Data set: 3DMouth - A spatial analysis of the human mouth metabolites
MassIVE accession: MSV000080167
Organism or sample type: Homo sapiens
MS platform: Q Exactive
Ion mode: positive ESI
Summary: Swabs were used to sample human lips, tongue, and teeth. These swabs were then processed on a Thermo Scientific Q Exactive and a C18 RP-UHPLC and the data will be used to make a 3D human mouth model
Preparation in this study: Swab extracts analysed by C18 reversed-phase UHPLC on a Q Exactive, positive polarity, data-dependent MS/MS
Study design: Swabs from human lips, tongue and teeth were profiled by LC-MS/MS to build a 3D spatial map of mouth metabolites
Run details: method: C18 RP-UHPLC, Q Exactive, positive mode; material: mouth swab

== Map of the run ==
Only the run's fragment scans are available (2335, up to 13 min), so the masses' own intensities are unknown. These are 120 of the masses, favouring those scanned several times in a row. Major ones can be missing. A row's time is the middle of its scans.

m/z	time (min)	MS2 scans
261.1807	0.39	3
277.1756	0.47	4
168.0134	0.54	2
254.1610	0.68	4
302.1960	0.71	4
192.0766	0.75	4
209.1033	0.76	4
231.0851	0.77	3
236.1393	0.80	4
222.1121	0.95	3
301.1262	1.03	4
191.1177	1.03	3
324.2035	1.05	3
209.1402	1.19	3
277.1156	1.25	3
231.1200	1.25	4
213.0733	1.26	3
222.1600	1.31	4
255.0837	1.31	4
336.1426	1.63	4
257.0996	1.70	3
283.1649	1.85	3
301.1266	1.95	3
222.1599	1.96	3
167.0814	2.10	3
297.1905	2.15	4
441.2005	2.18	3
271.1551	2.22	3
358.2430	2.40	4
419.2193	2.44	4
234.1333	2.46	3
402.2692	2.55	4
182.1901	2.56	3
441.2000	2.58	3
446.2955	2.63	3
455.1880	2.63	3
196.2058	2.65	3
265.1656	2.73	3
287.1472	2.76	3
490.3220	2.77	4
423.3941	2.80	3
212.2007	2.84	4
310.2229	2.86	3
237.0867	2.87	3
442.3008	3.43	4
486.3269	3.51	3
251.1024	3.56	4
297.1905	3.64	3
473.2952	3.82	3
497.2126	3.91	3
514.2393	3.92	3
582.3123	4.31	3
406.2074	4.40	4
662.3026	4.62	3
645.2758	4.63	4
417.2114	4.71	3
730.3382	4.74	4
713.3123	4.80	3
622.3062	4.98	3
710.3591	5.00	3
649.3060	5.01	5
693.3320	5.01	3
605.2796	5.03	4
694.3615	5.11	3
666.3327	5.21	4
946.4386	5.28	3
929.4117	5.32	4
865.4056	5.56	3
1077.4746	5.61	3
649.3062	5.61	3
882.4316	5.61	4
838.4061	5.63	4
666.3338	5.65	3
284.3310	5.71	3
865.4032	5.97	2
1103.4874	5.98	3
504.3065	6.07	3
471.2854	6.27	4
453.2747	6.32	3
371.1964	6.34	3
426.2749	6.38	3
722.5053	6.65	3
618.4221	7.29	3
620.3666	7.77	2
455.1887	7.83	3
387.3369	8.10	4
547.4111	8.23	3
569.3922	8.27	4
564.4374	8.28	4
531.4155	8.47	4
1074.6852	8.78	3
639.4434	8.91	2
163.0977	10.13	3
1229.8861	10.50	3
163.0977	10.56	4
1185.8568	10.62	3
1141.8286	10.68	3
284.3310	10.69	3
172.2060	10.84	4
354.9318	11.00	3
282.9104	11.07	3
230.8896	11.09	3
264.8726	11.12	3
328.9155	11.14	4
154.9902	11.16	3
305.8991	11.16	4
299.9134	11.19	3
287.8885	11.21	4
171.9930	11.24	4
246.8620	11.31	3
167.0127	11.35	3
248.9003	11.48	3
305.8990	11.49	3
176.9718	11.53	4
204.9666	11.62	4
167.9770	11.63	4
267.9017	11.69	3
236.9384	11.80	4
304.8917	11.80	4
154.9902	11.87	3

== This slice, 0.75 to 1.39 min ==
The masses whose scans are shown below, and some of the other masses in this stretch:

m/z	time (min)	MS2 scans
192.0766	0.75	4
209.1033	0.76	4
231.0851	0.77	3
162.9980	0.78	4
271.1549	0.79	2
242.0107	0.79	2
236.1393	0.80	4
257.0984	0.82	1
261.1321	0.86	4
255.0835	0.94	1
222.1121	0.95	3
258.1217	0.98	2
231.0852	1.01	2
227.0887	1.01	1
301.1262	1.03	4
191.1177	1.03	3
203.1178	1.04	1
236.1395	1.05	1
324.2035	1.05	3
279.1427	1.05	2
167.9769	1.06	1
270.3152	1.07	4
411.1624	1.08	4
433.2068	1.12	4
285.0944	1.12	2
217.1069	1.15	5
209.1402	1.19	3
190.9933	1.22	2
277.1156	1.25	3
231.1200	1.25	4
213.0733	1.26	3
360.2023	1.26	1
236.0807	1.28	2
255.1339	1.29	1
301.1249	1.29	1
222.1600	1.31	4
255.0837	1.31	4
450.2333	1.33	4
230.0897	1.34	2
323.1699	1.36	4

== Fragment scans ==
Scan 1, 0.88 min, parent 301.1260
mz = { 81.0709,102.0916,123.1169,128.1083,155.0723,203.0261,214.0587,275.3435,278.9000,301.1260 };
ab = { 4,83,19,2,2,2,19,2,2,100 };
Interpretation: Ion C13H18N4NaO3+, likely [M+Na]+ of C13H18N4O3; structure open. Another ion of the same compound would help confirm this. Estimated probability 0.76.
Annotated peaks: 301.1260: C13H18N4NaO3+ precursor | 214.0587: C9H9N3NaO2+ (loss of C4H9NO) | 123.1169: C9H15+ | 102.0916: C5H12NO+ | 81.0709: C6H9+

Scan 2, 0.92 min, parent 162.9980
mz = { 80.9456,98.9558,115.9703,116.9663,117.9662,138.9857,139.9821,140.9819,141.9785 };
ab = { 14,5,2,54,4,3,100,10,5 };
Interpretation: Reads as inorganic or metal-containing ion. Estimated probability 0.80.

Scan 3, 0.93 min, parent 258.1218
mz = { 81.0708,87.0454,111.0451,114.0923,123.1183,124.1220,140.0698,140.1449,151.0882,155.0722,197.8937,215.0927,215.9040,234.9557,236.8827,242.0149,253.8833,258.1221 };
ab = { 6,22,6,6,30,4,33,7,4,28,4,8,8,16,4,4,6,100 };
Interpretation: Ion C12H17N3NaO2+, likely [M+Na]+ of C12H17N3O2; structure open. Another ion of the same compound would help confirm this. Estimated probability 0.90.
Annotated peaks: 258.1221: C12H17N3NaO2+ precursor | 151.0882: C8H11N2O+ | 123.1183: C9H15+ | 114.0923: C6H12NO+ | 111.0451: C6H7O2+ | 87.0454: C4H7O2+ | 81.0708: C6H9+

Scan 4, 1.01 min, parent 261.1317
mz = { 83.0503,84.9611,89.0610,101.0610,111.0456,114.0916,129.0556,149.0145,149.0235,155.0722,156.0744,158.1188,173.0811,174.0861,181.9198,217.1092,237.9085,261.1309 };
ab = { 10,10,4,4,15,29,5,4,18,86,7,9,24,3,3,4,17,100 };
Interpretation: Likely magnesium adduct ion: MgC12H19N3O2+. Estimated probability 0.65.

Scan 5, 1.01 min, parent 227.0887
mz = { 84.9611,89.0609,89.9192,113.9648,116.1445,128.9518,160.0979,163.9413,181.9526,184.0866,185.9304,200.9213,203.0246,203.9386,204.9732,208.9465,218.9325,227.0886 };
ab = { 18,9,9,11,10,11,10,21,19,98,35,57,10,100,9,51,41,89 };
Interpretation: Reads as inorganic or metal-containing ion. This scan alone may not settle the call. Estimated probability 0.78.

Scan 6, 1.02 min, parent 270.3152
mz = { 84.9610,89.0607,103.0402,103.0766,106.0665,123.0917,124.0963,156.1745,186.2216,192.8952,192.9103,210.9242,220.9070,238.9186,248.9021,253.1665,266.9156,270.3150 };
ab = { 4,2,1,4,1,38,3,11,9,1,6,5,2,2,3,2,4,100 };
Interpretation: Ion formula probably C18H40N+. This scan alone may not settle the call.

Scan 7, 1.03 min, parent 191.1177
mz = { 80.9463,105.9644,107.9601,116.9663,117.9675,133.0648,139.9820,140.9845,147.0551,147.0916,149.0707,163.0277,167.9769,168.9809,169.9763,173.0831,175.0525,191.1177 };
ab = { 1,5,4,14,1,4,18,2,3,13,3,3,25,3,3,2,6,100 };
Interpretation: Ion formula probably C11H15N2O+. This scan alone may not settle the call.

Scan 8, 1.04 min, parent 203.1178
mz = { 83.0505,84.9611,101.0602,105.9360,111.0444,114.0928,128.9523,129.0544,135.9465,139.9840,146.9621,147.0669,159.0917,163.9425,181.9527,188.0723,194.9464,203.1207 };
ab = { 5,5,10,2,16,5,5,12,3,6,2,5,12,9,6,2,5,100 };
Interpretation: Low-mass fragments fit 114.0928 C6H12NO+, 83.0505 C5H7O+. No formula scored well. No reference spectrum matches.

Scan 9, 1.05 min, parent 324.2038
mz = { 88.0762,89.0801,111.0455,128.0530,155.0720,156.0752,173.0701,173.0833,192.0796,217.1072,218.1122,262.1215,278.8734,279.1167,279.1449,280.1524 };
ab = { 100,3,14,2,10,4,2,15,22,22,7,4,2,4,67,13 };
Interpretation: Mass differences fit C2H7N to 279.1449. Low-mass fragments fit 111.0455 C6H7O2+, 88.0762 C4H10NO+. No formula scored well. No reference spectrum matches.

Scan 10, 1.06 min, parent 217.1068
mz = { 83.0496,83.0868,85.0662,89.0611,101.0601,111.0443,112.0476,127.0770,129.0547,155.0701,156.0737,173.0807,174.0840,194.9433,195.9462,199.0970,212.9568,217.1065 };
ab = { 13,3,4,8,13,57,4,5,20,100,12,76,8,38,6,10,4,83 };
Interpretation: Ion formula probably C10H17O5+. Estimated probability 0.86.
Annotated peaks: 217.1065: C10H17O5+ precursor | 199.0970: C10H15O4+ (loss of H2O) | 173.0807: C8H13O4+ (loss of C2H4O) | 129.0547: C6H9O3+ (loss of C4H8O2) | 127.0770: C7H11O2+ (loss of C3H6O3) | 111.0443: C6H7O2+ | 101.0601: C5H9O2+ | 89.0611: C4H9O2+ | 83.0496: C5H7O+

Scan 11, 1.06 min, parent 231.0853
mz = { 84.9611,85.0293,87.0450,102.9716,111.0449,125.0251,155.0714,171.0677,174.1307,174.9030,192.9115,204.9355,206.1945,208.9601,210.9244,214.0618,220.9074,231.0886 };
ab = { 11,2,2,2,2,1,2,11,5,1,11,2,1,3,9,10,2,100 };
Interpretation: Low-mass fragments fit 87.0450 C4H7O2+, 85.0293 C4H5O2+. No formula scored well. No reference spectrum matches.

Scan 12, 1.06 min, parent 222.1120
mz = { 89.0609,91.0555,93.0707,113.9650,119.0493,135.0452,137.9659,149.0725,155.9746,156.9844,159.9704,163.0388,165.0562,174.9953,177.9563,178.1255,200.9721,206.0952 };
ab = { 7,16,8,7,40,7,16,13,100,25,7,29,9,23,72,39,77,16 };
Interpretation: Mass differences fit C3H9N to 163.0388. Low-mass fragments fit 93.0707 C7H9+, 89.0609 C4H9O2+. No formula scored well. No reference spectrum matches.

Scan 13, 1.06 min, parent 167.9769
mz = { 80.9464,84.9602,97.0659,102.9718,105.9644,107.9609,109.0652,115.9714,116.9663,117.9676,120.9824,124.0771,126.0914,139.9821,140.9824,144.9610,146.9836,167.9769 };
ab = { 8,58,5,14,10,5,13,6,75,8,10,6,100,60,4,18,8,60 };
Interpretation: Reads as inorganic or metal-containing ion. Estimated probability 0.80.

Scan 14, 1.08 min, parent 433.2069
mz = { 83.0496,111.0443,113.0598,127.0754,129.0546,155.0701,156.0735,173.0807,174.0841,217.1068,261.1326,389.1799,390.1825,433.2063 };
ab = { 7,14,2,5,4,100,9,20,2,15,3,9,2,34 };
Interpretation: [M+H]+ of C20H32O10; best candidate, uncertain: 1,4,7,14,17,20-hexaoxacyclohexacosane-8,13,21,26-tetrone, O=C1CCCCC(=O)OCCOCCOC(=O)CCCCC(=O)OCCOCCO1. Estimated probability 0.67.
Annotated peaks: 433.2063: C20H33O10+ precursor | 389.1799: C18H29O9+ (loss of C2H4O) | 217.1068: C10H17O5+ | 173.0807: C8H13O4+ | 129.0546: C6H9O3+ | 127.0754: C7H11O2+ | 111.0443: C6H7O2+ | 83.0496: C5H7O+
Structure candidates for C20H32O10 [M+H]+, most likely first: 1,4,7,14,17,20-hexaoxacyclohexacosane-8,13,21,26-tetrone, O=C1CCCCC(=O)OCCOCCOC(=O)CCCCC(=O)OCCOCCO1 (0.67) | none of these (0.33)

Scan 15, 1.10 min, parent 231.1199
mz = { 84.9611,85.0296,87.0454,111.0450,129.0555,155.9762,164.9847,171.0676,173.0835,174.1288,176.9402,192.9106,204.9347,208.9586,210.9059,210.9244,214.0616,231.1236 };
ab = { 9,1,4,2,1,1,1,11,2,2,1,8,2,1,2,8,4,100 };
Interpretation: Low-mass fragments fit 87.0454 C4H7O2+. No formula scored well. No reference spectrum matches.

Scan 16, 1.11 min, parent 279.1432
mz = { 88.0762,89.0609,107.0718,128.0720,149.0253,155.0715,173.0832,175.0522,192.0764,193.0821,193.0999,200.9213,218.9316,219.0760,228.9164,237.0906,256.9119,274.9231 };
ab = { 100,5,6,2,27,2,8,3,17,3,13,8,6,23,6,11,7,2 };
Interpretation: This mass peaks at the same time as that of scan 1, and together they fit one molecule, C13H18N4O3, as [M+Na]+ there and [M+H]+ here. The ion is then C13H19N4O3+.
Annotated peaks: 219.0760: C11H11N2O3+ (loss of C2H8N2) | 192.0764: C9H10N3O2+ (loss of C4H9NO) | 173.0832: C9H9N4+ | 149.0253: C8H5O3+ | 107.0718: C4H11O3+ | 88.0762: C4H10NO+

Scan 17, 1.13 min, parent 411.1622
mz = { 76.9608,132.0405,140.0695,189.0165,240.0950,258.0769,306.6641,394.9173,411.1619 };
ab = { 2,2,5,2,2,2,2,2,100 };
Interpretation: Composition C18H28NaO9+; not identified further. Another ion of the same compound would help confirm this.

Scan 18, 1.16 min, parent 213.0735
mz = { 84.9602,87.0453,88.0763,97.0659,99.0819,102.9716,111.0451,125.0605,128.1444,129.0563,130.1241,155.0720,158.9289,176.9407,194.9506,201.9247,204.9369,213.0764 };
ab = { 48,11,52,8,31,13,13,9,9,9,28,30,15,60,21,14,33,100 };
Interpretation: Low-mass fragments fit 99.0819 C6H11O+, 87.0453 C4H7O2+. No formula scored well. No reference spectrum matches.

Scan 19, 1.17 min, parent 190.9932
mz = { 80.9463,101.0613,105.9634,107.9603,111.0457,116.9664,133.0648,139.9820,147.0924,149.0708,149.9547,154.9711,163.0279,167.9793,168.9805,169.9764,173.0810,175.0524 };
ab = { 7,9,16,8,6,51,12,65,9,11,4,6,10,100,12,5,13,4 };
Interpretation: Reads as inorganic or metal-containing ion. Estimated probability 0.80.

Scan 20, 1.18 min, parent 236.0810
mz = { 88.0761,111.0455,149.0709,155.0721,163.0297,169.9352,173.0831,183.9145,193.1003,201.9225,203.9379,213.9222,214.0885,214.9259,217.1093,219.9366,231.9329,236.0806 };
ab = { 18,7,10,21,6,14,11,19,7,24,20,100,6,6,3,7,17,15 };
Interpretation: Low-mass fragments fit 111.0455 C6H7O2+, 88.0761 C4H10NO+. No formula scored well. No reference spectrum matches.

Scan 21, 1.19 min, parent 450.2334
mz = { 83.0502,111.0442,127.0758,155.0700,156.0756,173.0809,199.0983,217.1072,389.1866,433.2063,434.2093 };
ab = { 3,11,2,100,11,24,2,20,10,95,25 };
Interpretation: [M+NH4]+ of C20H32O10, probably 1,4,7,14,17,20-hexaoxacyclohexacosane-8,13,21,26-tetrone, O=C1CCCCC(=O)OCCOCCOC(=O)CCCCC(=O)OCCOCCO1. Estimated probability 0.74.
Annotated peaks: 433.2063: C20H33O10+ (loss of NH3) | 217.1072: C10H17O5+ | 173.0809: C8H13O4+ | 111.0442: C6H7O2+
Structure candidates for C20H32O10 [M+NH4]+, most likely first: 1,4,7,14,17,20-hexaoxacyclohexacosane-8,13,21,26-tetrone, O=C1CCCCC(=O)OCCOCCOC(=O)CCCCC(=O)OCCOCCO1 (0.74) | none of these (0.26)

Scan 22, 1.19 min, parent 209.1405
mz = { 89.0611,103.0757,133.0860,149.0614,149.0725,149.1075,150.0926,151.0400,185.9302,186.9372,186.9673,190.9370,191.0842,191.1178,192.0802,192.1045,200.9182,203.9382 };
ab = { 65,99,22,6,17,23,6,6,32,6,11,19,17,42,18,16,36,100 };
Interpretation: Composition C9H21O5+; not identified further. Much of the strong signal is not assigned to this ion.

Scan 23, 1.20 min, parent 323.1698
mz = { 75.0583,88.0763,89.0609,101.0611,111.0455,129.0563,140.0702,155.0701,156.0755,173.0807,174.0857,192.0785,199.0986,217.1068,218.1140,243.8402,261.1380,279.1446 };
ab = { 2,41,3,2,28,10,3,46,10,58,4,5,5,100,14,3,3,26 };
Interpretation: Ion formula probably C14H27O8+. Estimated probability 0.89.
Annotated peaks: 279.1446: C12H23O7+ (loss of C2H4O) | 217.1068: C10H17O5+ | 173.0807: C8H13O4+ | 129.0563: C6H9O3+ | 111.0455: C6H7O2+

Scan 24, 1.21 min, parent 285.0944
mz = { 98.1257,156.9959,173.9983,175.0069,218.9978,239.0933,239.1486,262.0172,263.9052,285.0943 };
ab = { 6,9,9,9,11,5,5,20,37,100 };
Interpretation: Ion formula probably C11H18NaO7+. Another ion of the same compound would help confirm this.

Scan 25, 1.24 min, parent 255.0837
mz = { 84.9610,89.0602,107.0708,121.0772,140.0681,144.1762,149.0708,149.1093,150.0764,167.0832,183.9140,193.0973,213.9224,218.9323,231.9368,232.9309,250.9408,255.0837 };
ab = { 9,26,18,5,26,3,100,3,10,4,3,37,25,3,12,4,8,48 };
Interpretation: Ion formula probably C10H16NaO6+. Another ion of the same compound would help confirm this. Much of the strong signal is not assigned to this ion.

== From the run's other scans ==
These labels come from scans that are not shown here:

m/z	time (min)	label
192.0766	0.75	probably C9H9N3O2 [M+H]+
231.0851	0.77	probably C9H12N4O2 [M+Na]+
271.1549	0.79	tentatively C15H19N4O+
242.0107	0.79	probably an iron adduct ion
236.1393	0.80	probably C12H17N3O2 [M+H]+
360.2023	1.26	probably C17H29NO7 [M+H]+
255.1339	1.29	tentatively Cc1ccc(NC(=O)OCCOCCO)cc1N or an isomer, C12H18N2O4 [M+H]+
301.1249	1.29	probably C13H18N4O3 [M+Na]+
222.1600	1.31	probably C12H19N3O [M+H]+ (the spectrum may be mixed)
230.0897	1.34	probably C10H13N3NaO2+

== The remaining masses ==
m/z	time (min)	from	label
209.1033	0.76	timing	probably [M+NH4]+ of the molecule that gives 192.0766 (C9H9N3O2)
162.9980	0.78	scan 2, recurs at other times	probably an inorganic or metal-containing ion (perhaps background, or a peak's tail)
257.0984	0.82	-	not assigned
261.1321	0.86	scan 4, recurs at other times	probably a magnesium adduct ion (perhaps background, or a peak's tail)
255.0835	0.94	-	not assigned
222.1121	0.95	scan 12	not assigned
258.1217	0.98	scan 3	probably C12H17N3O2 [M+Na]+
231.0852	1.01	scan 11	not assigned
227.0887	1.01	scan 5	probably an inorganic or metal-containing ion
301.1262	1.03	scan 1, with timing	probably [M+Na]+ of the molecule that gives 279.1427 (C13H18N4O3)
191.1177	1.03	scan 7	tentatively C11H15N2O+
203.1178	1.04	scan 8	not assigned
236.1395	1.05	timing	probably [M+H]+ of the molecule that gives 258.1217 (C12H17N3O2)
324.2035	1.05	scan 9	not assigned
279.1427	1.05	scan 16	probably C13H18N4O3 [M+H]+
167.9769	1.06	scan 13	probably an inorganic or metal-containing ion
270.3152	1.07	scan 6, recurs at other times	tentatively C18H40N+ (perhaps background, or a peak's tail)
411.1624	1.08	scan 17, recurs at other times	probably C18H28NaO9+ (perhaps background, or a peak's tail)
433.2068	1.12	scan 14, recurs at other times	tentatively 1,4,7,14,17,20-hexaoxacyclohexacosane-8,13,21,26-tetrone, C20H32O10 [M+H]+, usually a lab contaminant (perhaps background, or a peak's tail)
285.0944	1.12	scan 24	tentatively C11H18NaO7+
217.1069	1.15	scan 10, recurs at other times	tentatively C10H17O5+ (perhaps background, or a peak's tail)
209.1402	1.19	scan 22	probably C9H21O5+ (the spectrum may be mixed)
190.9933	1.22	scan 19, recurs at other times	probably an inorganic or metal-containing ion (perhaps background, or a peak's tail)
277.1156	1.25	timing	probably [M+Na]+ of the molecule that gives 255.1339 (tentatively Cc1ccc(NC(=O)OCCOCCO)cc1N or an isomer)
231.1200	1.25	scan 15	not assigned
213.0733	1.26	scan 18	not assigned
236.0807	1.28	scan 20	not assigned
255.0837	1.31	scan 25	tentatively C10H16NaO6+ (the spectrum may be mixed)
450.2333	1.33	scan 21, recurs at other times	likely 1,4,7,14,17,20-hexaoxacyclohexacosane-8,13,21,26-tetrone, C20H32O10 [M+NH4]+, usually a lab contaminant (perhaps background, or a peak's tail)
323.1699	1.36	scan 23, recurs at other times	tentatively C14H27O8+ (perhaps background, or a peak's tail)

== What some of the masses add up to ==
- At 0.75 min, 2 masses probably come from one molecule, C9H9N3O2: 192.0766 [M+H]+ and 209.1033 [M+NH4]+.
- At 0.98 min, 2 masses probably come from one molecule, C12H17N3O2: 258.1217 [M+Na]+ and 236.1395 [M+H]+.
- At 1.05 min, 2 masses probably come from one molecule, C13H18N4O3: 279.1427 [M+H]+ and 301.1262 [M+Na]+.
- At 1.29 min, 2 masses probably come from one molecule, tentatively Cc1ccc(NC(=O)OCCOCCO)cc1N or an isomer (C12H18N2O4): 255.1339 [M+H]+ and 277.1156 [M+Na]+.